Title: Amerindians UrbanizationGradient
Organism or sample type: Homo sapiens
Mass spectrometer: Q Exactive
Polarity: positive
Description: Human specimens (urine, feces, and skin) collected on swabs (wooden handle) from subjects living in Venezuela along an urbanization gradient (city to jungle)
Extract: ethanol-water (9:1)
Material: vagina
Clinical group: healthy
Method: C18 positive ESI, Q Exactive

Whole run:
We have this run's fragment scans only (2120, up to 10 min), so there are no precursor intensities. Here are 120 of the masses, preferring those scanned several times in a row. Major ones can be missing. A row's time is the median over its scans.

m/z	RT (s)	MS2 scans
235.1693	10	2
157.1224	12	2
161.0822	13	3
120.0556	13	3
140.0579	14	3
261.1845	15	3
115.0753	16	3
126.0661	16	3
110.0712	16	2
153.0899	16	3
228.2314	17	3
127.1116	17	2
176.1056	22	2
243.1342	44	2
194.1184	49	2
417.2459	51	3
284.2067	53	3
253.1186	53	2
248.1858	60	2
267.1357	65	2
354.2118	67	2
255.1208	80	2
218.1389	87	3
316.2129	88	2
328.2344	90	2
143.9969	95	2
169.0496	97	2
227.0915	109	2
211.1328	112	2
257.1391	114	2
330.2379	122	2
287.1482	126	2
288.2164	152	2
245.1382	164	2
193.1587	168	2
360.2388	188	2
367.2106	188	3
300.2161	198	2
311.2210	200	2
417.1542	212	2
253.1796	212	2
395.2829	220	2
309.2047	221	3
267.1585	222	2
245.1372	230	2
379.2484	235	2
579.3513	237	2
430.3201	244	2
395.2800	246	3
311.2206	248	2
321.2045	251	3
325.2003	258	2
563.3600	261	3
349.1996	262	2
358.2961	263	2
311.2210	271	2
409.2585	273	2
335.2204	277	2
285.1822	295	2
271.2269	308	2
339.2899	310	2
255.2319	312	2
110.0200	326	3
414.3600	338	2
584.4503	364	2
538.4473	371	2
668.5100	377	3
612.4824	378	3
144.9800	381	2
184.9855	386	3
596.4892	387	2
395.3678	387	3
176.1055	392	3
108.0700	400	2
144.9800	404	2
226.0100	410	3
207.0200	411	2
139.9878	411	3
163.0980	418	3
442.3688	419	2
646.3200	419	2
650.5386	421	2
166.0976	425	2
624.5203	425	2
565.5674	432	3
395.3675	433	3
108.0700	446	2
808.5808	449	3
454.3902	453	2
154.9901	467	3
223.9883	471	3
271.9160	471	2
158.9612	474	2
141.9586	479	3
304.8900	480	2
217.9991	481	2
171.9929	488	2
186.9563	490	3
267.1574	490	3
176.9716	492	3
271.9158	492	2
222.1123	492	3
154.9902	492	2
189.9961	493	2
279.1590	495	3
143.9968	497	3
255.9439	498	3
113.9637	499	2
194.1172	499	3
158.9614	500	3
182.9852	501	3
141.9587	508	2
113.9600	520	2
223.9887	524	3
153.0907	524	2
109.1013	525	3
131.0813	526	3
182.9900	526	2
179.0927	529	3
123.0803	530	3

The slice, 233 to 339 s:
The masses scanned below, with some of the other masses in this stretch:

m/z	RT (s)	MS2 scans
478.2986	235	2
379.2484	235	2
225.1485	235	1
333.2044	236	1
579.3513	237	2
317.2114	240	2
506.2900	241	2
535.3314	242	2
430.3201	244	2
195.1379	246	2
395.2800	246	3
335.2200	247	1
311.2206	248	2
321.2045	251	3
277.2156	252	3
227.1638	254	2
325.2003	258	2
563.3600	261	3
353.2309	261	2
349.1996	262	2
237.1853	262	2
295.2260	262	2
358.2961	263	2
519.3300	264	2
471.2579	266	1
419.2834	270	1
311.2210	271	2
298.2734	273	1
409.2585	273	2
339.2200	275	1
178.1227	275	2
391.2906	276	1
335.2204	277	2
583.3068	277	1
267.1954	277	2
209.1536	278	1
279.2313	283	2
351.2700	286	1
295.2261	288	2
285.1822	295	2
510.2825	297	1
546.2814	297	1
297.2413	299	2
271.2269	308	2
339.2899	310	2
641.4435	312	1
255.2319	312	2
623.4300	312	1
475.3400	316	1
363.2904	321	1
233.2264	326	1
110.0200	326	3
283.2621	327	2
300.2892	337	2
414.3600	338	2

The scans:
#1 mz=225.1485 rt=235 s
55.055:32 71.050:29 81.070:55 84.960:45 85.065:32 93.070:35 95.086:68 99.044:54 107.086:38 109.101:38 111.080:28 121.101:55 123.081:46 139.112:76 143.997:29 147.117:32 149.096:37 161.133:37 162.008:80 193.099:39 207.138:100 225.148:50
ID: C13H21O3+; most likely C13H20O3 as [M+H]+. No structure assigned. Confidence 0.77.
Assigned peaks:
  m/z 55.055 C4H7+
  m/z 71.050 C4H7O+
  m/z 81.070 C6H9+
  m/z 85.065 C5H9O+
  m/z 93.070 C7H9+
  m/z 95.086 C7H11+
  m/z 99.044 C5H7O2+
  m/z 107.086 C8H11+
  m/z 109.101 C8H13+
  m/z 111.080 C7H11O+
  m/z 123.081 C8H11O+
  m/z 139.112 C9H15O+
  m/z 147.117 C11H15+
  m/z 149.096 C10H13O+
  m/z 161.133 C12H17+
  m/z 207.138 C13H19O2+
  m/z 225.148 precursor

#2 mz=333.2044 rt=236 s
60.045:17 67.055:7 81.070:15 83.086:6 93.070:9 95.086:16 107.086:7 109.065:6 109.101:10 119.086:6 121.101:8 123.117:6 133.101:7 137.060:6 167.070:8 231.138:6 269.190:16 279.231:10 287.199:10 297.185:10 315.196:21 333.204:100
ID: Composition C20H29O4+; not identified further. A better scan would help confirm this. Confidence 0.97.
Assigned peaks:
  m/z 67.055 C5H7+
  m/z 81.070 C6H9+
  m/z 83.086 C6H11+
  m/z 93.070 C7H9+
  m/z 95.086 C7H11+
  m/z 107.086 C8H11+
  m/z 109.065 C7H9O+
  m/z 109.101 C8H13+
  m/z 119.086 C9H11+
  m/z 123.117 C9H15+
  m/z 137.060 C8H9O2+
  m/z 167.070 C9H11O3+
  m/z 231.138 C15H19O2+
  m/z 269.190 C19H25O+
  m/z 287.199 C19H27O2+
  m/z 297.185 C20H25O2+
  m/z 315.196 C20H27O3+
  m/z 333.204 precursor

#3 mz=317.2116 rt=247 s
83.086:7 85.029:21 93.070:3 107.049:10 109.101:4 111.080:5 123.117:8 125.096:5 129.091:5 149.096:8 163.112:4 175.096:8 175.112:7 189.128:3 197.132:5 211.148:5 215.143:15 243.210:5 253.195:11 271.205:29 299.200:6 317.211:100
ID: Composition C20H29O3+; not identified further. Confidence 1.00. Class: Prenol lipids.
Assigned peaks:
  m/z 83.086 C6H11+
  m/z 85.029 C4H5O2+
  m/z 93.070 C7H9+
  m/z 107.049 C7H7O+
  m/z 109.101 C8H13+
  m/z 111.080 C7H11O+
  m/z 123.117 C9H15+
  m/z 125.096 C8H13O+
  m/z 129.091 C7H13O2+
  m/z 149.096 C10H13O+
  m/z 163.112 C11H15O+
  m/z 175.112 C12H15O+
  m/z 189.128 C13H17O+
  m/z 197.132 C15H17+
  m/z 211.148 C16H19+
  m/z 215.143 C15H19O+
  m/z 243.210 C18H27+
  m/z 253.195 C19H25+
  m/z 271.205 C19H27O+
  m/z 299.200 C20H27O2+
  m/z 317.211 precursor

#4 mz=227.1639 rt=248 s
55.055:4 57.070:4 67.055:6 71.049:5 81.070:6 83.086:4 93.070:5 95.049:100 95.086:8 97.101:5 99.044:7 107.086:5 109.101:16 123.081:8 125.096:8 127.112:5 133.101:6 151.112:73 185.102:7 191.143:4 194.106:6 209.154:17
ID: C13H23O3+; most likely C13H22O3 as [M+H]+. No structure assigned. Confidence 0.92.
Assigned peaks:
  m/z 55.055 C4H7+
  m/z 57.070 C4H9+
  m/z 67.055 C5H7+
  m/z 71.049 C4H7O+
  m/z 81.070 C6H9+
  m/z 83.086 C6H11+
  m/z 93.070 C7H9+
  m/z 95.049 C6H7O+
  m/z 95.086 C7H11+
  m/z 97.101 C7H13+
  m/z 99.044 C5H7O2+
  m/z 107.086 C8H11+
  m/z 109.101 C8H13+
  m/z 123.081 C8H11O+
  m/z 125.096 C8H13O+
  m/z 127.112 C8H15O+
  m/z 151.112 C10H15O+
  m/z 191.143 C13H19O+
  m/z 209.154 C13H21O2+

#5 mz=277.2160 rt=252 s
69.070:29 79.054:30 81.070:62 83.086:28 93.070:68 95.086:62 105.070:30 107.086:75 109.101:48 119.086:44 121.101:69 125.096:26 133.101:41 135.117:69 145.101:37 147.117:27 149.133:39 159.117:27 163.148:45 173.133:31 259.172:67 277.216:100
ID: Composition C18H29O2+; not identified further. Confidence 1.00.
Assigned peaks:
  m/z 69.070 C5H9+
  m/z 79.054 C6H7+
  m/z 81.070 C6H9+
  m/z 83.086 C6H11+
  m/z 93.070 C7H9+
  m/z 95.086 C7H11+
  m/z 105.070 C8H9+
  m/z 107.086 C8H11+
  m/z 109.101 C8H13+
  m/z 119.086 C9H11+
  m/z 125.096 C8H13O+
  m/z 135.117 C10H15+
  m/z 145.101 C11H13+
  m/z 147.117 C11H15+
  m/z 149.133 C11H17+
  m/z 159.117 C12H15+
  m/z 163.148 C12H19+
  m/z 173.133 C13H17+
  m/z 277.216 precursor

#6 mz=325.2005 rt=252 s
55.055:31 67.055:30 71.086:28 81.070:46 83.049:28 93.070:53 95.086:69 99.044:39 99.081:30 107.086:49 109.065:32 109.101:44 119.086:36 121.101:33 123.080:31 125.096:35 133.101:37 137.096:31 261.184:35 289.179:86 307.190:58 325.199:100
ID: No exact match. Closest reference: FA 18:2;O3 ([M+H-2H2O]+ 293.2111), shifted by +31.9898 (+O2). That gives C18H29O5+. The scaffold is a hypothesis.
Assigned peaks:
  m/z 55.055 C4H7+
  m/z 67.055 C5H7+
  m/z 81.070 C6H9+
  m/z 93.070 C7H9+
  m/z 95.086 C7H11+
  m/z 99.044 C5H7O2+
  m/z 107.086 C8H11+
  m/z 109.065 C7H9O+
  m/z 109.101 C8H13+
  m/z 119.086 C9H11+
  m/z 123.080 C8H11O+
  m/z 125.096 C8H13O+
  m/z 137.096 C9H13O+
  m/z 261.184 C17H25O2+
  m/z 289.179 C18H25O3+
  m/z 307.190 C18H27O4+
  m/z 325.199 precursor

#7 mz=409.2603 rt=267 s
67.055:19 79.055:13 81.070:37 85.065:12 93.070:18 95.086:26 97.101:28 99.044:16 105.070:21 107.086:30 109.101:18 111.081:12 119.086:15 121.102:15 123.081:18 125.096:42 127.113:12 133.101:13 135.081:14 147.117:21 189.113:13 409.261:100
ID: Tentative composition C23H37O6+. This spectrum alone may not be enough to confirm it. Confidence 0.57.
Assigned peaks:
  m/z 67.055 C5H7+
  m/z 79.055 C6H7+
  m/z 81.070 C6H9+
  m/z 85.065 C5H9O+
  m/z 93.070 C7H9+
  m/z 95.086 C7H11+
  m/z 97.101 C7H13+
  m/z 99.044 C5H7O2+
  m/z 105.070 C8H9+
  m/z 107.086 C8H11+
  m/z 109.101 C8H13+
  m/z 111.081 C7H11O+
  m/z 119.086 C9H11+
  m/z 123.081 C8H11O+
  m/z 125.096 C8H13O+
  m/z 127.113 C8H15O+
  m/z 135.081 C9H11O+
  m/z 147.117 C11H15+
  m/z 189.113 C9H17O4+
  m/z 409.261 precursor

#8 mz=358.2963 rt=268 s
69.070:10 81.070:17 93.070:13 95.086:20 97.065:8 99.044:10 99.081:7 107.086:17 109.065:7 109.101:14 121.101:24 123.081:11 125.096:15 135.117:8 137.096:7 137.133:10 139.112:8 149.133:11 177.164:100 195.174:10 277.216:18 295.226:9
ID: C20H40NO4+; most likely C20H36O4 as [M+NH4]+. No structure assigned. Confidence 0.76.
Assigned peaks:
  m/z 69.070 C5H9+
  m/z 81.070 C6H9+
  m/z 93.070 C7H9+
  m/z 95.086 C7H11+
  m/z 97.065 C6H9O+
  m/z 99.044 C5H7O2+
  m/z 99.081 C6H11O+
  m/z 107.086 C8H11+
  m/z 109.065 C7H9O+
  m/z 109.101 C8H13+
  m/z 123.081 C8H11O+
  m/z 125.096 C8H13O+
  m/z 135.117 C10H15+
  m/z 137.096 C9H13O+
  m/z 137.133 C10H17+
  m/z 139.112 C9H15O+
  m/z 149.133 C11H17+
  m/z 177.164 C13H21+
  m/z 195.174 C13H23O+
  m/z 277.216 C18H29O2+
  m/z 295.226 C18H31O3+

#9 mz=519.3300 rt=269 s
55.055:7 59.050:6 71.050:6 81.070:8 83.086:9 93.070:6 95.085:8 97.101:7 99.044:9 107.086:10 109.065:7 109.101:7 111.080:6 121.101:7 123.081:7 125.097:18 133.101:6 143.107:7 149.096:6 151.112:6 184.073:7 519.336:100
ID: Candidate ion formulas, none certain: C30H47O7+, score 0.76; C28H48NaO7+, score 0.11; C25H47N2O9+, score 0.09. If right, neutral C30H46O7, [M+H]+. If C30H47O7+: fragment formulas: 151.112 C10H15O+, 149.096 C10H13O+, 143.107 C8H15O2+, 125.097 C8H13O+, 123.081 C8H11O+, 111.080 C7H11O+, 109.101 C8H13+, 109.065 C7H9O+, 107.086 C8H11+, 99.044 C5H7O2+, 97.101 C7H13+, 95.085 C7H11+, 93.070 C7H9+, 83.086 C6H11+, 81.070 C6H9+, 71.050 C4H7O+, 59.050 C3H7O+, 55.055 C4H7+.

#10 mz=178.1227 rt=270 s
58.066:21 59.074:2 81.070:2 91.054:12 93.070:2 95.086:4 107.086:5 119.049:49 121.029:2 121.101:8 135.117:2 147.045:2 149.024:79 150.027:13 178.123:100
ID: C11H16NO+; most likely C11H16NO as [M]+. No structure assigned.

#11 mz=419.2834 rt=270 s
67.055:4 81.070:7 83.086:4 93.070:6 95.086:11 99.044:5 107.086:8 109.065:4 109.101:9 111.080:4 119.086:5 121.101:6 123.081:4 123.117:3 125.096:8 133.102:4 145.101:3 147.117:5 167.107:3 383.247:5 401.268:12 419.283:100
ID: Low-mass fragments fit 147.117 C11H15+, 145.101 C11H13+, 125.096 C8H13O+, 123.117 C9H15+, 123.081 C8H11O+, 119.086 C9H11+, 109.101 C8H13+, 109.065 C7H9O+, 107.086 C8H11+, 95.086 C7H11+, 93.070 C7H9+, 83.086 C6H11+, 81.070 C6H9+, 67.055 C5H7+.

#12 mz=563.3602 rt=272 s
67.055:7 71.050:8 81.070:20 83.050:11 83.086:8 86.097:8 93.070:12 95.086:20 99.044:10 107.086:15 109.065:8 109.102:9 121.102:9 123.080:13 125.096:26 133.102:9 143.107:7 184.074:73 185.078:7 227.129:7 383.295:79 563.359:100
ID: Low-mass fragments fit 143.107 C8H15O2+, 125.096 C8H13O+, 109.102 C8H13+, 109.065 C7H9O+, 107.086 C8H11+, 99.044 C5H7O2+, 95.086 C7H11+, 93.070 C7H9+, 86.097 C5H12N+, 83.086 C6H11+, 83.050 C5H7O+, 81.070 C6H9+, 71.050 C4H7O+, 67.055 C5H7+.

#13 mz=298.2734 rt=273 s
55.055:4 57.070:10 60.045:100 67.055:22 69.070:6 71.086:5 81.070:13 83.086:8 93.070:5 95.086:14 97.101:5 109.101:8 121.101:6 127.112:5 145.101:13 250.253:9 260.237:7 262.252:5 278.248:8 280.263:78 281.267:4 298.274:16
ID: Tentatively the lipid SPB 18:2;O2 (C18H35NO2, [M+H]+). Confidence 0.51.
Assigned peaks:
  m/z 55.055 C4H7+
  m/z 57.070 C4H9+
  m/z 60.045 C2H6NO+
  m/z 67.055 C5H7+
  m/z 69.070 C5H9+
  m/z 71.086 C5H11+
  m/z 81.070 C6H9+
  m/z 83.086 C6H11+
  m/z 93.070 C7H9+
  m/z 95.086 C7H11+
  m/z 97.101 C7H13+
  m/z 109.101 C8H13+
  m/z 127.112 C8H15O+
  m/z 145.101 C11H13+
  m/z 250.253 C17H32N+
  m/z 262.252 C18H32N+
  m/z 280.263 C18H34NO+
  m/z 298.274 precursor

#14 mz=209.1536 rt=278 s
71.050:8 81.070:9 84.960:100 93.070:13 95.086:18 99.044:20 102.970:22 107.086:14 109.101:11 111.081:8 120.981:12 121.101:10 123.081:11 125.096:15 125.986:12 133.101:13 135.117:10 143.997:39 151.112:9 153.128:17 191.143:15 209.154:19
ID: C13H21O2+; most likely C13H20O2 as [M+H]+. No structure assigned.

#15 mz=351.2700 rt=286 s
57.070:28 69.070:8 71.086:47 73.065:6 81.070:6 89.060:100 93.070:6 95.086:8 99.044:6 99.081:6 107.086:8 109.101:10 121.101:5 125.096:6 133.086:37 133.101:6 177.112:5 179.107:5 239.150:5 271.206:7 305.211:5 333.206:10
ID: Low-mass fragments fit 125.096 C8H13O+, 109.101 C8H13+, 107.086 C8H11+, 99.081 C6H11O+, 99.044 C5H7O2+, 95.086 C7H11+, 93.070 C7H9+, 89.060 C4H9O2+, 81.070 C6H9+, 73.065 C4H9O+, 71.086 C5H11+, 69.070 C5H9+, 57.070 C4H9+. Often a marker: 89.060 (polyethylene glycol unit); isomers are possible.

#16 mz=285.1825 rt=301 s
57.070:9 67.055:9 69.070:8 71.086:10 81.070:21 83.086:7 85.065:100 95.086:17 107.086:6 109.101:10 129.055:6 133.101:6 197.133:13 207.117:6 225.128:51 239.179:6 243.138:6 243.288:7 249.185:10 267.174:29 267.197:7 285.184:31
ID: Tentative composition C19H25O2+. Confidence 0.79.
Assigned peaks:
  m/z 57.070 C4H9+
  m/z 67.055 C5H7+
  m/z 69.070 C5H9+
  m/z 71.086 C5H11+
  m/z 81.070 C6H9+
  m/z 83.086 C6H11+
  m/z 85.065 C5H9O+
  m/z 95.086 C7H11+
  m/z 107.086 C8H11+
  m/z 109.101 C8H13+
  m/z 197.133 C15H17+
  m/z 207.117 C16H15+
  m/z 225.128 C16H17O+
  m/z 239.179 C18H23+
  m/z 243.138 C16H19O2+
  m/z 267.174 C19H23O+
  m/z 285.184 precursor

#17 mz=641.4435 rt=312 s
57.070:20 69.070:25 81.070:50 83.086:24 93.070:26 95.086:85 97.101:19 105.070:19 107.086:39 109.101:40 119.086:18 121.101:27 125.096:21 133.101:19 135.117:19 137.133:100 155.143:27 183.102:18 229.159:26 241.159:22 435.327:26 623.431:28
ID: Tentative composition C39H61O7+. Another ion of the same compound would help confirm this. Confidence 0.83.
Assigned peaks:
  m/z 57.070 C4H9+
  m/z 69.070 C5H9+
  m/z 81.070 C6H9+
  m/z 83.086 C6H11+
  m/z 93.070 C7H9+
  m/z 95.086 C7H11+
  m/z 97.101 C7H13+
  m/z 105.070 C8H9+
  m/z 107.086 C8H11+
  m/z 109.101 C8H13+
  m/z 119.086 C9H11+
  m/z 125.096 C8H13O+
  m/z 135.117 C10H15+
  m/z 137.133 C10H17+
  m/z 155.143 C10H19O+
  m/z 183.102 C10H15O3+
  m/z 229.159 C16H21O+
  m/z 241.159 C17H21O+
  m/z 435.327 C30H43O2+
  m/z 623.431 C39H59O6+

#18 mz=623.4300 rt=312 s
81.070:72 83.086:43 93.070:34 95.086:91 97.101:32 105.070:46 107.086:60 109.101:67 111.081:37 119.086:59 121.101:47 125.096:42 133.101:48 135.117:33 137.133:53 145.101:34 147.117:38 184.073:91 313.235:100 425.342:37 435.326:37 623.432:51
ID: Low-mass fragments fit 147.117 C11H15+, 145.101 C11H13+, 137.133 C10H17+, 135.117 C10H15+, 119.086 C9H11+, 111.081 C7H11O+, 109.101 C8H13+, 107.086 C8H11+, 105.070 C8H9+, 97.101 C7H13+, 95.086 C7H11+, 93.070 C7H9+, 83.086 C6H11+, 81.070 C6H9+.

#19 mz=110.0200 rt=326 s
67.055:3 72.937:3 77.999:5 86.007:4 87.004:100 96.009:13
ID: Likely inorganic or metal-containing ion. A better scan would help confirm this. Confidence 0.90.

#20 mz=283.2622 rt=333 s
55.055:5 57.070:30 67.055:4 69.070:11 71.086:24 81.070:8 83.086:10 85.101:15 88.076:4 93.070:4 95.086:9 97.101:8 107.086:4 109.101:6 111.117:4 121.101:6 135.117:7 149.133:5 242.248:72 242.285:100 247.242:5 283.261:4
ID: Tentative composition C18H35O2+. Much of the strong signal is not assigned to this ion.

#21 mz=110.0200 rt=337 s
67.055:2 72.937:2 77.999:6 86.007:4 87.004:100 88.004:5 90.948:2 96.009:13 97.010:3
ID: Likely inorganic or metal-containing ion. A better scan would help confirm this. Confidence 0.90.

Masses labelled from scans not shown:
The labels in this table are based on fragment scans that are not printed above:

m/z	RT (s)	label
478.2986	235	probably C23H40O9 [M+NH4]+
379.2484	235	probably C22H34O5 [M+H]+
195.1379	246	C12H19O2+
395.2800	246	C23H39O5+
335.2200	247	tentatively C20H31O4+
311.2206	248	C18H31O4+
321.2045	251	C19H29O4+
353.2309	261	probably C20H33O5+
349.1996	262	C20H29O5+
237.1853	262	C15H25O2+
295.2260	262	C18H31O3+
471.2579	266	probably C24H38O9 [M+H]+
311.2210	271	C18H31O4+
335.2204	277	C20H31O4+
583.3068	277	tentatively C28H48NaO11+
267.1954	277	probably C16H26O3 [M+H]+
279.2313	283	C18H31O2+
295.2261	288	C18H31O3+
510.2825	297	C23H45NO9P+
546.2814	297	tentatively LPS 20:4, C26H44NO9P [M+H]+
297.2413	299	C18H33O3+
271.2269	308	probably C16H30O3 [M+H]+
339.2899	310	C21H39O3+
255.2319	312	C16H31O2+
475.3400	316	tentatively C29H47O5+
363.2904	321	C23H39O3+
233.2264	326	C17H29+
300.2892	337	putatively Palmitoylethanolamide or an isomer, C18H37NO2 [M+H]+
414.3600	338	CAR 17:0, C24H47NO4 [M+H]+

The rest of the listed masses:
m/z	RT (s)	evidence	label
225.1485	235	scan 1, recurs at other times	probably C13H20O3 [M+H]+ (perhaps background, or a peak's tail)
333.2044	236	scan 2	probably C20H29O4+
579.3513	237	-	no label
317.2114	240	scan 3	C20H29O3+
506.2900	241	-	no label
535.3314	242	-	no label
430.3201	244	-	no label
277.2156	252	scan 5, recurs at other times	C18H29O2+ (perhaps background, or a peak's tail)
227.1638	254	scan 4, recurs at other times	probably C13H22O3 [M+H]+ (perhaps background, or a peak's tail)
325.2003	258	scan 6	C18H29O5+
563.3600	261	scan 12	no label
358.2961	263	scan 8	probably C20H36O4 [M+NH4]+
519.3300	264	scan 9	no label
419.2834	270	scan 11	no label
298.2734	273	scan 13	tentatively SPB 18:2;O2, C18H35NO2 [M+H]+
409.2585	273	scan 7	tentatively C23H37O6+
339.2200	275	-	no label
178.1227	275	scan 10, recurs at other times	probably C11H16NO [M]+ (perhaps background, or a peak's tail)
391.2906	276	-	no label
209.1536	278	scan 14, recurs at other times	probably C13H20O2 [M+H]+ (perhaps background, or a peak's tail)
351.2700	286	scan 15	no label
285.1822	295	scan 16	tentatively C19H25O2+
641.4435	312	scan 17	tentatively C39H61O7+
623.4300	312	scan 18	no label
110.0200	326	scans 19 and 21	probably an inorganic or metal-containing ion
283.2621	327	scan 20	tentatively C18H35O2+ (the spectrum may be mixed)